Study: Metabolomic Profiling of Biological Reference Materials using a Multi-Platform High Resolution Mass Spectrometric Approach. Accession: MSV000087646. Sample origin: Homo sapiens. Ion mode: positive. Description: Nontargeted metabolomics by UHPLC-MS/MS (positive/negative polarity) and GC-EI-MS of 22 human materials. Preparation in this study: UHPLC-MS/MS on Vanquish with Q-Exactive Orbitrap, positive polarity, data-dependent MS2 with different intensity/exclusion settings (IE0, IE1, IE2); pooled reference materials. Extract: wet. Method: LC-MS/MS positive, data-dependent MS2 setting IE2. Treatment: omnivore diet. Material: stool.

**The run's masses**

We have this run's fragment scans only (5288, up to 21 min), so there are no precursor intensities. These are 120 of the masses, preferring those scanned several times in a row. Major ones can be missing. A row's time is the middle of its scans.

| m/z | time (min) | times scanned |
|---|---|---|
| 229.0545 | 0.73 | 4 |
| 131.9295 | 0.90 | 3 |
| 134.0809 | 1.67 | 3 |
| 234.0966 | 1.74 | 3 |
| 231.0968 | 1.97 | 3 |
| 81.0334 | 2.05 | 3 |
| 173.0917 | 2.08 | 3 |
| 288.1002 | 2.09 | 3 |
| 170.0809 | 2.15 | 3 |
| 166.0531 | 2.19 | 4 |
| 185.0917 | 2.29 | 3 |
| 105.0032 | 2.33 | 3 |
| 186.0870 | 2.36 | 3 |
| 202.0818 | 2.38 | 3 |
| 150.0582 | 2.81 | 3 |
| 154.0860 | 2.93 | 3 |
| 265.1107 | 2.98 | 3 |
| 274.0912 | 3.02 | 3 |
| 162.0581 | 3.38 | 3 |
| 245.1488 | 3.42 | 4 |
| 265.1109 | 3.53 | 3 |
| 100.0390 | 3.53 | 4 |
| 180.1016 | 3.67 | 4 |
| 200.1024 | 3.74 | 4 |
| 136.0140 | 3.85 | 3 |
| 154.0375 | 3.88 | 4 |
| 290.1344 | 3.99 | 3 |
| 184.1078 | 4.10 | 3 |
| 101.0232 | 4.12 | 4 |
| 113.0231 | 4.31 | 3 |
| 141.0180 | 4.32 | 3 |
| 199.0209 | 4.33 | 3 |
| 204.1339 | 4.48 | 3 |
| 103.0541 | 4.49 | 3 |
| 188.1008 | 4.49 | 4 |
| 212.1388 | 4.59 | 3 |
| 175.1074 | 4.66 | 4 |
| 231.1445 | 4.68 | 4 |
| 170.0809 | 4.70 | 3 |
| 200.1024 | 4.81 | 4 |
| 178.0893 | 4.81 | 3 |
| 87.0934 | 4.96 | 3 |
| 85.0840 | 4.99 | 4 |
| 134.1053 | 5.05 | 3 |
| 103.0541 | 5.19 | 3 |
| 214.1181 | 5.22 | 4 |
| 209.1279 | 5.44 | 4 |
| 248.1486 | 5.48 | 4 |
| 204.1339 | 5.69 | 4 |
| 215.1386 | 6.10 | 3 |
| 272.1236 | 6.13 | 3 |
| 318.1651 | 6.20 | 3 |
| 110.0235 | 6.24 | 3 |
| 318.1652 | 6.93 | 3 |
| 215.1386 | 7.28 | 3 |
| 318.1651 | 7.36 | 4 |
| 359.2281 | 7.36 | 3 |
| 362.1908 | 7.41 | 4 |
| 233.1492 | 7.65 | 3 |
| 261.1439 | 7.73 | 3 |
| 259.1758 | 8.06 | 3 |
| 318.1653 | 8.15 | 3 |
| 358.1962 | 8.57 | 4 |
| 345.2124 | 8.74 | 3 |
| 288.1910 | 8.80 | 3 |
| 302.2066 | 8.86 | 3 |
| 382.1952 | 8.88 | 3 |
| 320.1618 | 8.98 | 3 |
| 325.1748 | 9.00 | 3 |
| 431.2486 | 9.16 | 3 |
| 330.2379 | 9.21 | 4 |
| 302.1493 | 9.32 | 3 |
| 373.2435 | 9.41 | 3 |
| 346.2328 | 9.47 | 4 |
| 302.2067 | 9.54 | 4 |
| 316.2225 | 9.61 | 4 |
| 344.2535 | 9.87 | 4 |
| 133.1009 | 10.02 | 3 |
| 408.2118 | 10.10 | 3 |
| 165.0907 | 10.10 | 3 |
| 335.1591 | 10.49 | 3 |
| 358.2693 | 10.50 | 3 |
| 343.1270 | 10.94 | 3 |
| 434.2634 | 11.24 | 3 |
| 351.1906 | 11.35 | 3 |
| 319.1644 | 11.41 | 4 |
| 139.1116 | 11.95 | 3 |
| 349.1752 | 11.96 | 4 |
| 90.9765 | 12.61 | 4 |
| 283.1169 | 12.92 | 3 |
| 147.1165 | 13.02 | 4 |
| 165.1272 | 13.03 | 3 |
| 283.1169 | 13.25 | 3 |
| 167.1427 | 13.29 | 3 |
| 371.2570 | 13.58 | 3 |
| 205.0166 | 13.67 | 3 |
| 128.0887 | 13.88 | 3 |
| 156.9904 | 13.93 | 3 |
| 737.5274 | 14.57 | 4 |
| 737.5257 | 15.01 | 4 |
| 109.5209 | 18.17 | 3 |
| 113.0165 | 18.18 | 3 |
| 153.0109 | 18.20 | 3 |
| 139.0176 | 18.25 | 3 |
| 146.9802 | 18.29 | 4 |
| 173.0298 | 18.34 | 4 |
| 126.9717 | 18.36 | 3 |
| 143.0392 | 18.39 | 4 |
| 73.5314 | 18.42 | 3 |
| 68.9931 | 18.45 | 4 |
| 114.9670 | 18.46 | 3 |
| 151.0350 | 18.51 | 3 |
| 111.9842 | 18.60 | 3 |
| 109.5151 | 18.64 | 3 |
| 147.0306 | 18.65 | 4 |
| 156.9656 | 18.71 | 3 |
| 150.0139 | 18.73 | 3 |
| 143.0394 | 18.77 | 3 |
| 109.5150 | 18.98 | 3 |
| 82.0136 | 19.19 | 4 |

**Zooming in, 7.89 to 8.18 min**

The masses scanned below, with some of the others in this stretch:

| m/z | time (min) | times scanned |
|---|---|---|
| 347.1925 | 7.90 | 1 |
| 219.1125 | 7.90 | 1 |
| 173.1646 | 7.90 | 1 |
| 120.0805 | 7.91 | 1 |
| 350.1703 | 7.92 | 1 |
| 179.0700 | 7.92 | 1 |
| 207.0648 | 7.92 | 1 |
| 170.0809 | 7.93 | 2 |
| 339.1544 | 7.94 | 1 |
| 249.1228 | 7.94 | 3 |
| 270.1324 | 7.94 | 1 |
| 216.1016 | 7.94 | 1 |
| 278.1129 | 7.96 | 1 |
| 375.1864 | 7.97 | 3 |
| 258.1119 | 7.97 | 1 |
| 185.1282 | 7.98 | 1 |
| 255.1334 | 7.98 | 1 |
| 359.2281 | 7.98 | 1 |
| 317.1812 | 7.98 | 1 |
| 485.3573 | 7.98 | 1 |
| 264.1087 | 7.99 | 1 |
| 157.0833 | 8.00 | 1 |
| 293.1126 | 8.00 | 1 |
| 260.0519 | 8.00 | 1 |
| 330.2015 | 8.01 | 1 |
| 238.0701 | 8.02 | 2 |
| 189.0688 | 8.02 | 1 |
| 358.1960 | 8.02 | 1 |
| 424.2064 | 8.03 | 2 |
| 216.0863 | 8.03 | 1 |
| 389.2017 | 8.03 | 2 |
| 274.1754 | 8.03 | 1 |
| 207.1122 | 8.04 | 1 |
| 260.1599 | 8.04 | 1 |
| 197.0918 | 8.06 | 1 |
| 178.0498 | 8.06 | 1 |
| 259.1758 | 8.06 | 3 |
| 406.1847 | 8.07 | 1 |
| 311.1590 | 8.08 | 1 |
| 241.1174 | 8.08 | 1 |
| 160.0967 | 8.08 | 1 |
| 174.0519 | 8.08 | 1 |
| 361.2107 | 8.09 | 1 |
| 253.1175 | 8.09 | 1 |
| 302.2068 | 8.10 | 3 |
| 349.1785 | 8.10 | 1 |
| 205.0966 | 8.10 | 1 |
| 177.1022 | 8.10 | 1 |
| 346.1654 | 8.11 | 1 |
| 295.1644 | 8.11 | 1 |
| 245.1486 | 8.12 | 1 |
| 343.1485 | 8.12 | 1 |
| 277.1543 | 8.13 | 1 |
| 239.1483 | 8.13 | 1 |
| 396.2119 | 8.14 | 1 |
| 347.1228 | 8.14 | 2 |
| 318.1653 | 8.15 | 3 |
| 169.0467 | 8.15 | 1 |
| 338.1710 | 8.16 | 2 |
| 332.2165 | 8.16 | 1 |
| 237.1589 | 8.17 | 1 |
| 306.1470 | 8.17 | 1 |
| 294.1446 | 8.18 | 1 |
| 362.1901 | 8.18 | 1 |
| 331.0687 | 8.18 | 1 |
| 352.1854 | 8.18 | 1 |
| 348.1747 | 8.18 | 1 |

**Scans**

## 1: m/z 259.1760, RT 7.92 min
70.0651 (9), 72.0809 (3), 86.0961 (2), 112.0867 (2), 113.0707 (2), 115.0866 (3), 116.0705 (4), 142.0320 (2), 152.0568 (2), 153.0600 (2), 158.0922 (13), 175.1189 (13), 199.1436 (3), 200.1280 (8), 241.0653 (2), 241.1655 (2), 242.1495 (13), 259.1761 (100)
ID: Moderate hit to Arg-C5:0, CCCCC(=O)NC(CCCNC(=N)N)C(=O)O; C11H22N4O3 as [M+H]+. The formula is firmer than the structure.
Fragment ions: 259.1761: C11H23N4O3+ (precursor); 242.1495: C11H20N3O3+ (NH3 lost); 241.1655: C11H21N4O2+ (H2O lost); 200.1280: C10H18NO3+ (CH5N3 lost); 199.1436: C10H19N2O2+ (CH4N2O lost); 175.1189: C6H15N4O2+ (C5H8O lost); 158.0922: C6H12N3O2+; 116.0705: C5H10NO2+; 115.0866: C5H11N2O+; 113.0707: C5H9N2O+; 112.0867: C5H10N3+; 86.0961: C5H12N+; 72.0809: C4H10N+; 70.0651: C4H8N+

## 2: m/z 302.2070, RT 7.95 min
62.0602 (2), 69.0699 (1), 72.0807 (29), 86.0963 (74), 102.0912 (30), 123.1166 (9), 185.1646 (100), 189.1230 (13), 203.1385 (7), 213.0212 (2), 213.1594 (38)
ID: [M+H]+ of C14H27N3O4; a weak lead is Ile-Val-Ala, CCC(C)C(N)C(=O)NC(C(=O)NC(C)C(=O)O)C(C)C or something close to it. (p = 0.51).
Candidates for C14H27N3O4 [M+H]+, with the chance of each: 0.24 Ile-Val-Ala, CCC(C)C(N)C(=O)NC(C(=O)NC(C)C(=O)O)C(C)C; 0.04 Val-Ile-Ala, CCC(C)C(NC(=O)C(N)C(C)C)C(=O)NC(C)C(=O)O; 0.03 Leu-Val-Ala, CC(C)CC(N)C(=O)NC(C(=O)NC(C)C(=O)O)C(C)C; 0.69 something else
Fragment ions: 213.1594: C11H21N2O2+ (C3H7NO2 lost); 203.1385: C9H19N2O3+ (C5H9NO lost); 189.1230: C8H17N2O3+; 185.1646: C10H21N2O+; 123.1166: C9H15+; 102.0912: C5H12NO+; 86.0963: C5H12N+; 72.0807: C4H10N+

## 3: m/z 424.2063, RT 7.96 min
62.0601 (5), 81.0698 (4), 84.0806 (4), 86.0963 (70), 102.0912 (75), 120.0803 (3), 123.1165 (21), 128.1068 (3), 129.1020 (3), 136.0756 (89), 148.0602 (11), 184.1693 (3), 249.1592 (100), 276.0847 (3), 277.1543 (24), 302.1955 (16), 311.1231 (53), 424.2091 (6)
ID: Ion C20H30N3O7+, likely [M+H]+ of C20H29N3O7; structure open. (p = 0.88). Class: Polypeptides. This scan alone may not settle the call.
Candidates for C20H29N3O7 [M+H]+, with the chance of each: 0.08 Tyr-Leu-Glu, CC(C)CC(NC(=O)C(N)Cc1ccc(O)cc1)C(=O)NC(CCC(=O)O)C(=O)O; 0.04 Leu-Tyr-Glu, CC(C)CC(N)C(=O)NC(Cc1ccc(O)cc1)C(=O)NC(CCC(=O)O)C(=O)O; 0.88 something else
Fragment ions: 424.2091: C20H30N3O7+ (precursor); 311.1231: C14H19N2O6+; 277.1543: C15H21N2O3+; 249.1592: C14H21N2O2+; 148.0602: C5H10NO4+; 136.0756: C8H10NO+; 123.1165: C9H15+; 102.0912: C5H12NO+; 86.0963: C5H12N+; 81.0698: C6H9+; 62.0601: C2H8NO+

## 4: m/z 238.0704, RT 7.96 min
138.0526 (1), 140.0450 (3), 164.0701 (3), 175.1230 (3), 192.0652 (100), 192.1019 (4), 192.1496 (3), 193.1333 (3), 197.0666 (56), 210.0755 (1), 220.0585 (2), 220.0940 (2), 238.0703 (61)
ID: Ion C11H12NO5+, likely [M+H]+ of C11H11NO5; structure open. (p = 0.74).
Fragment ions: 238.0703: C11H12NO5+ (precursor); 192.0652: C10H10NO3+ (CH2O2 lost)

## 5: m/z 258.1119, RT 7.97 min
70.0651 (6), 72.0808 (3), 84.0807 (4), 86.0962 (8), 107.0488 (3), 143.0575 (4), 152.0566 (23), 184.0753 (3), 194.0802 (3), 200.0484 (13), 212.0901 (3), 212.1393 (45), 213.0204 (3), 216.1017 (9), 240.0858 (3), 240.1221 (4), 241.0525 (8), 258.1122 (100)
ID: Precursor loses C2H2O to 216.1017. Low-mass fragments fit 107.0488 C7H7O+, 86.0962 C5H12N+, 84.0807 C5H10N+, 72.0808 C4H10N+, 70.0651 C4H8N+. No confident formula. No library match.

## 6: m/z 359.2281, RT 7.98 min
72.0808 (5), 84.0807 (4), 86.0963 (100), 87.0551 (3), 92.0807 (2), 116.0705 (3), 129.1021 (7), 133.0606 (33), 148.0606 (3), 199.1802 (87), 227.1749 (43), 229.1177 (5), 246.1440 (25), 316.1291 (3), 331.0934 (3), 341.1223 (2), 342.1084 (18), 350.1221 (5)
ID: [M+H]+ of C16H30N4O5; a weak lead is Ile-Leu-Asn, CCC(C)C(N)C(=O)NC(CC(C)C)C(=O)NC(CC(N)=O)C(=O)O or something close to it. (p = 0.51). Class: Polypeptides.
Candidates for C16H30N4O5 [M+H]+, with the chance of each: 0.11 Ile-Leu-Asn, CCC(C)C(N)C(=O)NC(CC(C)C)C(=O)NC(CC(N)=O)C(=O)O; 0.06 Leu-Leu-Asn, CC(C)CC(N)C(=O)NC(CC(C)C)C(=O)NC(CC(N)=O)C(=O)O; 0.05 Leu-Ile-Asn, CCC(C)C(NC(=O)C(N)CC(C)C)C(=O)NC(CC(N)=O)C(=O)O; 0.05 Ile-Ile-Asn, CCC(C)C(N)C(=O)NC(C(=O)NC(CC(N)=O)C(=O)O)C(C)CC; 0.73 something else
Fragment ions: 246.1440: C10H20N3O4+; 229.1177: C10H17N2O4+; 227.1749: C12H23N2O2+; 199.1802: C11H23N2O+; 133.0606: C4H9N2O3+; 129.1021: C6H13N2O+; 86.0963: C5H12N+; 84.0807: C5H10N+; 72.0808: C4H10N+

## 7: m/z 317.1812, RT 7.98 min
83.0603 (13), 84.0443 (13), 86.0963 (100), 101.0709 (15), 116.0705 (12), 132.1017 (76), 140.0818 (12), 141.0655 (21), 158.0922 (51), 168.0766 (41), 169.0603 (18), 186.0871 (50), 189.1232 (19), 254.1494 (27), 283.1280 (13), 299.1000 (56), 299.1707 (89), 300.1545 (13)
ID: Ion C13H25N4O5+, likely [M+H]+ of C13H24N4O5; structure open. (p = 0.97).
Fragment ions: 300.1545: C13H22N3O5+ (NH3 lost); 299.1707: C13H23N4O4+ (H2O lost); 254.1494: C12H20N3O3+ (CH5NO2 lost); 189.1232: C8H17N2O3+; 186.0871: C7H12N3O3+; 169.0603: C7H9N2O3+; 168.0766: C7H10N3O2+; 158.0922: C6H12N3O2+; 141.0655: C6H9N2O2+; 140.0818: C6H10N3O+; 132.1017: C6H14NO2+; 116.0705: C5H10NO2+; 101.0709: C4H9N2O+; 86.0963: C5H12N+; 84.0443: C4H6NO+; 83.0603: C4H7N2+

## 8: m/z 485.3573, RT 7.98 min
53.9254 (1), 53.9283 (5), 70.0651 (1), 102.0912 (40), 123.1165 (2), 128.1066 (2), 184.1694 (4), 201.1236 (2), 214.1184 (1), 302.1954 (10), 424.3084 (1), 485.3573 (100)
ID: [M+H]+ of C26H48N2O6, probably CC1(C)CC(OC(=O)CCC(=O)OC2CC(C)(C)N(CCO)C(C)(C)C2)CC(C)(C)N1CCO. (p = 0.71). Class: Piperidines.
Candidates for C26H48N2O6 [M+H]+, with the chance of each: 0.71 CC1(C)CC(OC(=O)CCC(=O)OC2CC(C)(C)N(CCO)C(C)(C)C2)CC(C)(C)N1CCO; 0.04 CCON1C(C)(C)CC(OC(=O)CCC(=O)OC2CC(C)(C)N(OCC)C(C)(C)C2)CC1(C)C; 0.25 something else
Fragment ions: 485.3573: C26H49N2O6+ (precursor); 302.1954: C15H28NO5+ (piece *OC(=O)CCC(=O)OC1CC(C)(C)N(CCO)C(C)(C)C1); 201.1236: C9H17N2O3+; 184.1694: C11H22NO+ (piece *C1CC(C)(C)N(CCO)C(C)(C)C1); 128.1066: C7H14NO+; 123.1165: C9H15+; 102.0912: C5H12NO+

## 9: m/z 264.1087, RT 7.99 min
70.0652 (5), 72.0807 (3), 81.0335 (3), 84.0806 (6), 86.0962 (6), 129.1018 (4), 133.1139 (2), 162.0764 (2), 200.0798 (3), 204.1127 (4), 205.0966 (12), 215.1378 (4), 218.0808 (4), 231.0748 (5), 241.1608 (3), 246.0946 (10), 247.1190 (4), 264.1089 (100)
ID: Low-mass fragments fit 129.1018 C6H13N2O+, 86.0962 C5H12N+, 84.0806 C5H10N+, 81.0335 C5H5O+, 72.0807 C4H10N+, 70.0652 C4H8N+. No confident formula. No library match.

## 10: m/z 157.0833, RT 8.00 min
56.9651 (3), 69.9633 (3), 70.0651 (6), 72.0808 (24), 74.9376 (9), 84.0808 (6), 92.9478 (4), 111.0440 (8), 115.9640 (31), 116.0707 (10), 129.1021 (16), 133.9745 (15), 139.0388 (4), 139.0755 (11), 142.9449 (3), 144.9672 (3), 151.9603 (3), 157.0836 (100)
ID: Low-mass fragments fit 116.0707 C5H10NO2+, 111.0440 C6H7O2+, 84.0808 C5H10N+. No confident formula. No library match.

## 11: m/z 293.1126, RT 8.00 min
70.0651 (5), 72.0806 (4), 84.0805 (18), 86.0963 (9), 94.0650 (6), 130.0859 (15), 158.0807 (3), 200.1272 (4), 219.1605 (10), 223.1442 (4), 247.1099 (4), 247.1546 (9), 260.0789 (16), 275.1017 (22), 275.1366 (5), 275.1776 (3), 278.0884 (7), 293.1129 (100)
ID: Ion C14H17N2O5+, likely [M+H]+ of C14H16N2O5; structure open. (p = 0.83).
Fragment ions: 293.1129: C14H17N2O5+ (precursor); 278.0884: C13H14N2O5+•; 275.1017: C14H15N2O4+ (H2O lost); 260.0789: C13H12N2O4+•; 158.0807: C7H12NO3+; 130.0859: C6H12NO2+; 94.0650: C6H8N+; 86.0963: C5H12N+; 84.0805: C5H10N+; 72.0806: C4H10N+; 70.0651: C4H8N+

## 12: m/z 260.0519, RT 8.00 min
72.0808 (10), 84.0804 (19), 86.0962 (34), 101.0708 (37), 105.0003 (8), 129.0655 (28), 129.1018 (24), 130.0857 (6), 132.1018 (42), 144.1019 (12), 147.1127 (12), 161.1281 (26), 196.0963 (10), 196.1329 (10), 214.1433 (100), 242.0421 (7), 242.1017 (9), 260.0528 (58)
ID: Appears at about the same time as scan 4, and together they fit one molecule, C11H11NO5, as [M+H]+ there and [M+Na]+ here. Without that clue: Low-mass fragments fit 129.0655 C5H9N2O2+, 101.0708 C4H9N2O+, 72.0808 C4H10N+. No confident formula. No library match.

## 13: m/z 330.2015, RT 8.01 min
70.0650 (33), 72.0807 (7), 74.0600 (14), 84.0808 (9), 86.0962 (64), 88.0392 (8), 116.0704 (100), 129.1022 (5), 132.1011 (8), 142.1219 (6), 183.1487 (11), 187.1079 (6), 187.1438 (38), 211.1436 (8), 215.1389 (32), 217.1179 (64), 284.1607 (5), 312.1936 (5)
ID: [M+H]+ of C15H27N3O5; a weak lead is Ile-Thr-Pro, CCC(C)C(N)C(=O)NC(C(=O)N1CCCC1C(=O)O)C(C)O or something close to it. (p = 0.52). Class: Carboxylic acids and derivatives.
Candidates for C15H27N3O5 [M+H]+, with the chance of each: 0.25 Ile-Thr-Pro, CCC(C)C(N)C(=O)NC(C(=O)N1CCCC1C(=O)O)C(C)O; 0.13 Leu-Thr-Pro, CC(C)CC(N)C(=O)NC(C(=O)N1CCCC1C(=O)O)C(C)O; 0.62 something else
Fragment ions: 284.1607: C13H22N3O4+ (C2H6O lost); 217.1179: C9H17N2O4+; 215.1389: C10H19N2O3+; 211.1436: C11H19N2O2+; 187.1438: C9H19N2O2+; 187.1079: C8H15N2O3+; 183.1487: C10H19N2O+; 142.1219: C8H16NO+; 132.1011: C6H14NO2+; 129.1022: C6H13N2O+; 116.0704: C5H10NO2+; 88.0392: C3H6NO2+; 86.0962: C5H12N+; 84.0808: C5H10N+; 74.0600: C3H8NO+; 72.0807: C4H10N+; 70.0650: C4H8N+

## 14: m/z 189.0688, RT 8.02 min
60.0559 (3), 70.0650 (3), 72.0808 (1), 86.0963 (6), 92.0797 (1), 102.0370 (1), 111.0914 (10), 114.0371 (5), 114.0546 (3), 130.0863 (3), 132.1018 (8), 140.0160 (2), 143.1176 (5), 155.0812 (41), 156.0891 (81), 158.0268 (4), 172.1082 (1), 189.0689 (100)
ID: Best ion formula, uncertain: C7H13N2O2S+. (p = 0.57).
Fragment ions: 189.0689: C7H13N2O2S+ (precursor); 158.0268: C6H8NO2S+ (CH5N lost); 155.0812: C7H11N2O2+ (H2S lost); 114.0546: C5H8NO2+ (C2H5NS lost); 114.0371: C5H8NS+ (C2H5NO2 lost); 111.0914: C6H11N2+ (CH2O2S lost); 86.0963: C5H12N+

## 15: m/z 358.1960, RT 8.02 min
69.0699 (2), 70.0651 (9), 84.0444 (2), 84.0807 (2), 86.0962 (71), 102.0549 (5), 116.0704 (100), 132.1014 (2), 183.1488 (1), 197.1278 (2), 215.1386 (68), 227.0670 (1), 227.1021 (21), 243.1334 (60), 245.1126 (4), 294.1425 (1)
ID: [M+H]+ of C16H27N3O6; a weak lead is Ile-Glu-Pro, CCC(C)C(N)C(=O)NC(CCC(=O)O)C(=O)N1CCCC1C(=O)O or something close to it. (p = 0.52). Class: Carboxylic acids and derivatives.
Candidates for C16H27N3O6 [M+H]+, with the chance of each: 0.26 Ile-Glu-Pro, CCC(C)C(N)C(=O)NC(CCC(=O)O)C(=O)N1CCCC1C(=O)O; 0.08 Leu-Glu-Pro, CC(C)CC(N)C(=O)NC(CCC(=O)O)C(=O)N1CCCC1C(=O)O; 0.66 something else
Fragment ions: 243.1334: C11H19N2O4+; 227.1021: C10H15N2O4+; 215.1386: C10H19N2O3+; 116.0704: C5H10NO2+; 102.0549: C4H8NO2+; 86.0962: C5H12N+; 70.0651: C4H8N+

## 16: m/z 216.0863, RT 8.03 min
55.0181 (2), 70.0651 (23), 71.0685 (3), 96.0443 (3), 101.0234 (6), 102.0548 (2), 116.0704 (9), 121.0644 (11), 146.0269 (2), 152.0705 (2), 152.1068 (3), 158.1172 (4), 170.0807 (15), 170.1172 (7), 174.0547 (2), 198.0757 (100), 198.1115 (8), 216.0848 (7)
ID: [M+H]+ of C9H13NO5, probably Succinyl-L-proline, O=C(O)CCC(=O)N1CCCC1C(=O)O. (p = 0.78). Class: Carboxylic acids and derivatives.
Candidates for C9H13NO5 [M+H]+, with the chance of each: 0.78 Succinyl-L-proline, O=C(O)CCC(=O)N1CCCC1C(=O)O; 0.22 something else
Fragment ions: 216.0848: C9H14NO5+ (precursor); 198.0757: C9H12NO4+ (H2O lost); 170.0807: C8H12NO3+ (CH2O2 lost); 121.0644: C8H9O+ (CH5NO4 lost); 116.0704: C5H10NO2+ (piece *N1CCCC1C(=O)O); 101.0234: C4H5O3+ (piece *C(=O)CCC(=O)O); 70.0651: C4H8N+ pyrrolinium (proline/pyrrolidine immonium)

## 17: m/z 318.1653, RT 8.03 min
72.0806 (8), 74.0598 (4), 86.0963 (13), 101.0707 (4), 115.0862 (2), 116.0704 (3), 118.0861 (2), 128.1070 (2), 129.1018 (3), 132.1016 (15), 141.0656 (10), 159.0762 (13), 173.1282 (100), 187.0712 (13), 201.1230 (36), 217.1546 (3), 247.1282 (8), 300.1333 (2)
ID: Ion C13H24N3O6+, likely [M+H]+ of C13H23N3O6; structure open. (p = 0.92). Class: Polypeptides. This scan alone may not settle the call.
Candidates for C13H23N3O6 [M+H]+, with the chance of each: 0.16 Asp-Ala-Leu, CC(C)CC(NC(=O)C(C)NC(=O)C(N)CC(=O)O)C(=O)O; 0.10 Asp-Ala-Ile, CCC(C)C(NC(=O)C(C)NC(=O)C(N)CC(=O)O)C(=O)O; 0.74 something else
Fragment ions: 247.1282: C10H19N2O5+ (C3H5NO lost); 201.1230: C9H17N2O3+; 187.0712: C7H11N2O4+; 173.1282: C8H17N2O2+; 159.0762: C6H11N2O3+; 141.0656: C6H9N2O2+; 132.1016: C6H14NO2+; 101.0707: C4H9N2O+; 86.0963: C5H12N+; 72.0806: C4H10N+

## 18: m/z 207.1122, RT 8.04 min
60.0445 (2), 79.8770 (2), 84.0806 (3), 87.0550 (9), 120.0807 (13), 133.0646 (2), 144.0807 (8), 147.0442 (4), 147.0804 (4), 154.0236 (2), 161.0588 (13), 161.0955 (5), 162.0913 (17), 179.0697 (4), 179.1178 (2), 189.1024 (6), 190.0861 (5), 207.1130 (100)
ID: Composition C11H15N2O2+; not identified further. (p = 0.95).
Fragment ions: 207.1130: C11H15N2O2+ (precursor); 190.0861: C11H12NO2+ (NH3 lost); 189.1024: C11H13N2O+ (H2O lost); 179.1178: C10H15N2O+ (CO lost); 162.0913: C10H12NO+ (CH3NO lost); 161.0588: C10H9O2+ (CH6N2 lost); 147.0804: C10H11O+ (CH4N2O lost); 147.0442: C9H7O2+ (C2H8N2 lost); 144.0807: C10H10N+ (CH5NO2 lost); 133.0646: C9H9O+ (C2H6N2O lost); 120.0807: C8H10N+ (C3H5NO2 lost); 87.0550: C3H7N2O+; 84.0806: C5H10N+; 60.0445: C2H6NO+

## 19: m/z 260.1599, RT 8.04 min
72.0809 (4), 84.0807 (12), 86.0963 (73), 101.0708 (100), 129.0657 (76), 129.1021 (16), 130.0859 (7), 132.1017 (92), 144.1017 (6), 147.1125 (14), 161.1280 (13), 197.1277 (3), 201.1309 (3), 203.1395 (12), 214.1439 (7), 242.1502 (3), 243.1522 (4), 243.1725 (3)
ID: Ion C11H22N3O4+, likely [M+H]+ of C11H21N3O4; structure open. (p = 0.97). Class: Carboxylic acids and derivatives.
Fragment ions: 203.1395: C9H19N2O3+ (C2H3NO lost); 161.1280: C7H17N2O2+ (C4H5NO2 lost); 147.1125: C6H15N2O2+; 144.1017: C7H14NO2+; 132.1017: C6H14NO2+; 130.0859: C6H12NO2+; 129.1021: C6H13N2O+; 129.0657: C5H9N2O2+; 101.0708: C4H9N2O+; 86.0963: C5H12N+; 84.0807: C5H10N+; 72.0809: C4H10N+

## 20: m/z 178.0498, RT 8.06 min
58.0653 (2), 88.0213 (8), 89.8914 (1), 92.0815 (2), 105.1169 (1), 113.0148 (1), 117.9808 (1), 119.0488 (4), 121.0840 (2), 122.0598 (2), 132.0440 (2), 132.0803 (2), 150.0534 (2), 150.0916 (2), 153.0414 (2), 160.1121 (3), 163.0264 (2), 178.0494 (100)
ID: Best ion formula, uncertain: C9H8NO3+. This scan alone may not settle the call.

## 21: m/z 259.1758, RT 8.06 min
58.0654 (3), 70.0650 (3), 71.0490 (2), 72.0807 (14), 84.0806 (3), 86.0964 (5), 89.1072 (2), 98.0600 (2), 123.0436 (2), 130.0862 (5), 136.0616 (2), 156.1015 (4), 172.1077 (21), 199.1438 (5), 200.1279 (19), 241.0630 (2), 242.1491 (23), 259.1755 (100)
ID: Ion C11H23N4O3+, likely [M+H]+ of C11H22N4O3; structure open. (p = 0.88). Class: Carboxylic acids and derivatives.
Candidates for C11H22N4O3 [M+H]+, with the chance of each: 0.39 CCCC(=O)NC(CCCN=C(N)N)C(=O)OC; 0.61 something else
Fragment ions: 259.1755: C11H23N4O3+ (precursor); 242.1491: C11H20N3O3+ (NH3 lost); 200.1279: C10H18NO3+ (CH5N3 lost); 199.1438: C10H19N2O2+ (CH4N2O lost); 172.1077: C7H14N3O2+ (C4H9NO lost); 156.1015: C8H14NO2+; 130.0862: C6H12NO2+; 123.0436: C7H7O2+; 98.0600: C5H8NO+; 89.1072: C4H13N2+; 86.0964: C5H12N+; 84.0806: C5H10N+; 72.0807: C4H10N+; 71.0490: C4H7O+; 70.0650: C4H8N+; 58.0654: C3H8N+

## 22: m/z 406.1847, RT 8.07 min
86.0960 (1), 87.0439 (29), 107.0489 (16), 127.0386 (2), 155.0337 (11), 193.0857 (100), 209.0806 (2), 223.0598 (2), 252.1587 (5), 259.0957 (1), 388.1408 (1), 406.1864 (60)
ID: Best ion formula, uncertain: C21H28NO7+. (p = 0.66).
Fragment ions: 406.1864: C21H28NO7+ (precursor); 252.1587: C14H22NO3+; 193.0857: C11H13O3+; 155.0337: C7H7O4+; 107.0489: C7H7O+; 87.0439: C4H7O2+

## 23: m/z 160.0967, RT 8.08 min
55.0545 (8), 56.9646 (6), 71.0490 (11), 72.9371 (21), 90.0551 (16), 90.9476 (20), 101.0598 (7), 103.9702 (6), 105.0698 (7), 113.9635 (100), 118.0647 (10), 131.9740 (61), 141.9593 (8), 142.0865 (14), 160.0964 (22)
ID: Ion C7H14NO3+, likely [M+H]+ of C7H13NO3; structure open.

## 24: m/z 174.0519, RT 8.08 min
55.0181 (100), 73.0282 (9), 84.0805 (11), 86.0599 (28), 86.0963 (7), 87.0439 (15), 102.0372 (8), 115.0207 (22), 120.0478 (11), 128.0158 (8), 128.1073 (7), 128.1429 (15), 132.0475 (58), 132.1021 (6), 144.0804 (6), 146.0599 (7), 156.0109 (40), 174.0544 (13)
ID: Best ion formula, uncertain: C10H8NO2+.

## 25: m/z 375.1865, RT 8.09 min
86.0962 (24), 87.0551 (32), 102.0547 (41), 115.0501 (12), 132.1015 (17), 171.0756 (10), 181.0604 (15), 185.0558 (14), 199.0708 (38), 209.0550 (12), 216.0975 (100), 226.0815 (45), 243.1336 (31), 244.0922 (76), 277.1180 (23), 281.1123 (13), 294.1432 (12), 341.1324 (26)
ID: [M+H]+ of C15H26N4O7; a weak lead is Asn-Glu-Ile, CCC(C)C(NC(=O)C(CCC(=O)O)NC(=O)C(N)CC(N)=O)C(=O)O or something close to it. (p = 0.52).
Candidates for C15H26N4O7 [M+H]+, with the chance of each: 0.34 Asn-Glu-Ile, CCC(C)C(NC(=O)C(CCC(=O)O)NC(=O)C(N)CC(N)=O)C(=O)O; 0.03 Asn-Glu-Leu, CC(C)CC(NC(=O)C(CCC(=O)O)NC(=O)C(N)CC(N)=O)C(=O)O; 0.63 something else
Fragment ions: 281.1123: C13H17N2O5+; 277.1180: C14H17N2O4+; 244.0922: C9H14N3O5+; 243.1336: C11H19N2O4+; 226.0815: C9H12N3O4+; 216.0975: C8H14N3O4+; 199.0708: C8H11N2O4+; 185.0558: C7H9N2O4+; 181.0604: C8H9N2O3+; 171.0756: C7H11N2O3+; 132.1015: C6H14NO2+; 115.0501: C4H7N2O2+; 102.0547: C4H8NO2+; 87.0551: C3H7N2O+; 86.0962: C5H12N+

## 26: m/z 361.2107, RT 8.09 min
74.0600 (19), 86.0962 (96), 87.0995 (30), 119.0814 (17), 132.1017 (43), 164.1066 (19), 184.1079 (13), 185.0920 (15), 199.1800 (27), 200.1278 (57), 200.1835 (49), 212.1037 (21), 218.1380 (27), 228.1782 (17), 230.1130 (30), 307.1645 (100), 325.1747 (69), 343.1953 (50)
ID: Low-mass fragments fit 164.1066 C10H14NO+, 132.1017 C6H14NO2+, 119.0814 C4H11N2O2+, 86.0962 C5H12N+, 74.0600 C3H8NO+. No confident formula. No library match.

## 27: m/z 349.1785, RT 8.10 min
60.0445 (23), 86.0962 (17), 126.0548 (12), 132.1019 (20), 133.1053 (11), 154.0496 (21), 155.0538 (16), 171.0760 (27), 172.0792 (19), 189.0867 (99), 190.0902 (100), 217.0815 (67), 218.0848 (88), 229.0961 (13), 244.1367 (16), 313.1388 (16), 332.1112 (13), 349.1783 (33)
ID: Low-mass fragments fit 171.0760 C7H11N2O3+, 132.1019 C6H14NO2+, 126.0548 C6H8NO2+, 86.0962 C5H12N+, 60.0445 C2H6NO+. No confident formula. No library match.

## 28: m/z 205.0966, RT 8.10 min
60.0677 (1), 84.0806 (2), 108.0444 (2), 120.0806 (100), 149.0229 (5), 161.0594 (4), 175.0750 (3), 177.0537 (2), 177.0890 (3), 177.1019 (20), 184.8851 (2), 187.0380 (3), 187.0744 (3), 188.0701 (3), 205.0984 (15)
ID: Ion C11H13N2O2+, likely [M+H]+ of C11H12N2O2; structure open. This scan alone may not settle the call. (p = 0.82).
Candidates for C11H12N2O2 [M+H]+, with the chance of each: 0.10 O=C1CNC(=O)C(Cc2ccccc2)N1; 0.04 3-benzylpiperazine-2,6-dione, O=C1CNC(Cc2ccccc2)C(=O)N1; 0.86 something else
Fragment ions: 205.0984: C11H13N2O2+ (precursor); 177.1019: C10H13N2O+ (CO lost); 161.0594: C10H9O2+ (CH4N2 lost); 120.0806: C8H10N+ (C3H3NO2 lost)

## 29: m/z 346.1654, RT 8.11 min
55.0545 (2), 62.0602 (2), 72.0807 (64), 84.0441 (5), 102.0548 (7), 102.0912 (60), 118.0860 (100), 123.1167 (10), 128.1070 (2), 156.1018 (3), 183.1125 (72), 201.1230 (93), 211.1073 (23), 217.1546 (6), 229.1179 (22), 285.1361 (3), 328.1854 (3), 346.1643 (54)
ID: Low-mass fragments fit 123.1167 C9H15+, 118.0860 C5H12NO2+, 102.0912 C5H12NO+, 102.0548 C4H8NO2+, 72.0807 C4H10N+. No confident formula. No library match.

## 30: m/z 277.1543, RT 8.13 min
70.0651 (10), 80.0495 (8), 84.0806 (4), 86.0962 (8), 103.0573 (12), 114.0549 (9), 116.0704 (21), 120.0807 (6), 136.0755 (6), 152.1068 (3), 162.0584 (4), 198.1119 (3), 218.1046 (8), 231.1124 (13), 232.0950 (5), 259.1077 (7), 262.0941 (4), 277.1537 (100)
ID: Best ion formula, uncertain: C15H21N2O3+. This ion alone may not settle the call. (p = 0.82).
Fragment ions: 277.1537: C15H21N2O3+ (precursor); 231.1124: C13H15N2O2+ (C2H6O lost); 218.1046: C12H14N2O2+•; 198.1119: C10H16NO3+ (C5H5N lost); 152.1068: C9H14NO+; 136.0755: C8H10NO+; 120.0807: C8H10N+; 116.0704: C5H10NO2+; 114.0549: C5H8NO2+; 86.0962: C5H12N+; 84.0806: C5H10N+; 80.0495: C5H6N+; 70.0651: C4H8N+

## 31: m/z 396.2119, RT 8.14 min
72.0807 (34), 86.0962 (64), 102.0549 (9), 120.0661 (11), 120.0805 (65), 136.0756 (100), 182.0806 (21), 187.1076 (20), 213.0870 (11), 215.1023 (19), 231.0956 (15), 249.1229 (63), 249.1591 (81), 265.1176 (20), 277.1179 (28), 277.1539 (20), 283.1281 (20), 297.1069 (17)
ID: [M+H]+ of C19H29N3O6; a weak lead is Leu-Tyr-Thr, CC(C)CC(N)C(=O)NC(Cc1ccc(O)cc1)C(=O)NC(C(=O)O)C(C)O or something close to it. (p = 0.51).
Fragment ions: 297.1069: C13H17N2O6+ (C6H13N lost); 283.1281: C13H19N2O5+; 277.1539: C15H21N2O3+; 277.1179: C14H17N2O4+; 265.1176: C13H17N2O4+; 249.1591: C14H21N2O2+; 249.1229: C13H17N2O3+; 215.1023: C9H15N2O4+; 213.0870: C9H13N2O4+; 187.1076: C8H15N2O3+; 182.0806: C9H12NO3+; 136.0756: C8H10NO+; 120.0805: C8H10N+; 120.0661: C4H10NO3+; 102.0549: C4H8NO2+; 86.0962: C5H12N+; 72.0807: C4H10N+

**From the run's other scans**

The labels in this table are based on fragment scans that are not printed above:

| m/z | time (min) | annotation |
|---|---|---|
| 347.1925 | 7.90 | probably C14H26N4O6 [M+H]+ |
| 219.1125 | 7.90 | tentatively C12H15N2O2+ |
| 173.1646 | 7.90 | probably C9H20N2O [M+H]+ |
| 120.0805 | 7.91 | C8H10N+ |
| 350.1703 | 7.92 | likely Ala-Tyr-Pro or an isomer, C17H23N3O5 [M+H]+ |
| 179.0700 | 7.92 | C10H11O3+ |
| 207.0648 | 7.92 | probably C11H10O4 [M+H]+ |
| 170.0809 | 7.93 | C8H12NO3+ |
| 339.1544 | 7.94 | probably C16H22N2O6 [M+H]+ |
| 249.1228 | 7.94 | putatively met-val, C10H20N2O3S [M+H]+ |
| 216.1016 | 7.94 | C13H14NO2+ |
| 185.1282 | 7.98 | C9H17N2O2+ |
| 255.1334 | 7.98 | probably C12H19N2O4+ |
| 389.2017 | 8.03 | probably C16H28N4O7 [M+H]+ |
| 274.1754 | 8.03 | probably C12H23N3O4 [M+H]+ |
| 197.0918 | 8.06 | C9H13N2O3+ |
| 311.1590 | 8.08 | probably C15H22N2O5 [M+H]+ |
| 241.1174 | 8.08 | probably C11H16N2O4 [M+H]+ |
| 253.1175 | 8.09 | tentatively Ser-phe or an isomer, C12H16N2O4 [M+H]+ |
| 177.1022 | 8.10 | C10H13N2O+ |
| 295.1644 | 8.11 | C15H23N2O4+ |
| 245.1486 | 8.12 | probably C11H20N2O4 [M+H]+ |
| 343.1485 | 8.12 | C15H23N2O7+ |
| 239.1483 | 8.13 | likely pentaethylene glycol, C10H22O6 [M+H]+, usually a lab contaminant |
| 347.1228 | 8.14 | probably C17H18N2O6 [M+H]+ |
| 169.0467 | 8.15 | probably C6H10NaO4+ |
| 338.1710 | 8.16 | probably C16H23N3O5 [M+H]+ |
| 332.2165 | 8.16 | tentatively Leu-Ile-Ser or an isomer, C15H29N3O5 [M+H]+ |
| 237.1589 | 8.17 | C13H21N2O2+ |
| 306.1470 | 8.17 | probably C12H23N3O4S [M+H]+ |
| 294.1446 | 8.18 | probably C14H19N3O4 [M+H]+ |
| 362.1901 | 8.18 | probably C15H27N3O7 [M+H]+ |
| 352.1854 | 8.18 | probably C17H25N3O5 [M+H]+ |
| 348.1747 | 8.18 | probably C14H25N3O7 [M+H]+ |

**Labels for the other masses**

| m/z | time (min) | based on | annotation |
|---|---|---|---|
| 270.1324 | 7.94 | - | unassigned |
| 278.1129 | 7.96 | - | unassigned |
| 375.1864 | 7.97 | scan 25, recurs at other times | tentatively Asn-Glu-Ile or an isomer, C15H26N4O7 [M+H]+ (perhaps background, or a peak's tail) |
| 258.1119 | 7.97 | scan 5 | unassigned |
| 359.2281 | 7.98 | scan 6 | tentatively Ile-Leu-Asn or an isomer, C16H30N4O5 [M+H]+ |
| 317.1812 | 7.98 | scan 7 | probably C13H24N4O5 [M+H]+ |
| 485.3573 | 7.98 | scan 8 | likely CC1(C)CC(OC(=O)CCC(=O)OC2CC(C)(C)N(CCO)C(C)(C)C2)CC(C)(C)N1CCO, C26H48N2O6 [M+H]+, usually a lab contaminant |
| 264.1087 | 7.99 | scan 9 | unassigned |
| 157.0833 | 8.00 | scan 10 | unassigned |
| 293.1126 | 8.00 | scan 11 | probably C14H16N2O5 [M+H]+ |
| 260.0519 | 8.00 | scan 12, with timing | probably [M+Na]+ of the molecule that gives 238.0701 (C11H11NO5) |
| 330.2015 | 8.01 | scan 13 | tentatively Ile-Thr-Pro or an isomer, C15H27N3O5 [M+H]+ |
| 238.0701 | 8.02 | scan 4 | probably C11H11NO5 [M+H]+ |
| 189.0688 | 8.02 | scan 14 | tentatively C7H13N2O2S+ |
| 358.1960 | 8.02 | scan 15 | tentatively Ile-Glu-Pro or an isomer, C16H27N3O6 [M+H]+ |
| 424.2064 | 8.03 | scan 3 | probably C20H29N3O7 [M+H]+ |
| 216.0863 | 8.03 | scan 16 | likely Succinyl-L-proline, C9H13NO5 [M+H]+ |
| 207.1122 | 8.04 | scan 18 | C11H15N2O2+ |
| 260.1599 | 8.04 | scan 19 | probably C11H21N3O4 [M+H]+ |
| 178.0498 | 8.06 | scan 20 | tentatively C9H8NO3+ |
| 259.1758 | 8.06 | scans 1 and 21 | tentatively Arg-C5:0 or an isomer, C11H22N4O3 [M+H]+ |
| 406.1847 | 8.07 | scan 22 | tentatively C21H28NO7+ |
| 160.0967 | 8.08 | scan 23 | probably C7H13NO3 [M+H]+ |
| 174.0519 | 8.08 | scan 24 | tentatively C10H8NO2+ |
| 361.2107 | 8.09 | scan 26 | unassigned |
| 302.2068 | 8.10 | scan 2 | tentatively Ile-Val-Ala or an isomer, C14H27N3O4 [M+H]+ |
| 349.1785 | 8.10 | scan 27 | unassigned |
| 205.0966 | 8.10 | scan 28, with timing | probably [M+H-2H2O]+ of the molecule that gives 241.1174 (C11H16N2O4) |
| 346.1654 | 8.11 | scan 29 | unassigned |
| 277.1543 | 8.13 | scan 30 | tentatively C15H21N2O3+ |
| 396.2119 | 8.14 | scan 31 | tentatively Leu-Tyr-Thr or an isomer, C19H29N3O6 [M+H]+ |
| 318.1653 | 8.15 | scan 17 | probably C13H23N3O6 [M+H]+ |
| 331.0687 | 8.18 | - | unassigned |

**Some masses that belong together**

- At 8.02 min, 2 masses probably come from one molecule, C11H11NO5: 238.0701 [M+H]+ and 260.0519 [M+Na]+.
- At 8.08 min, 2 masses probably come from one molecule, C11H16N2O4: 241.1174 [M+H]+ and 205.0966 [M+H-2H2O]+.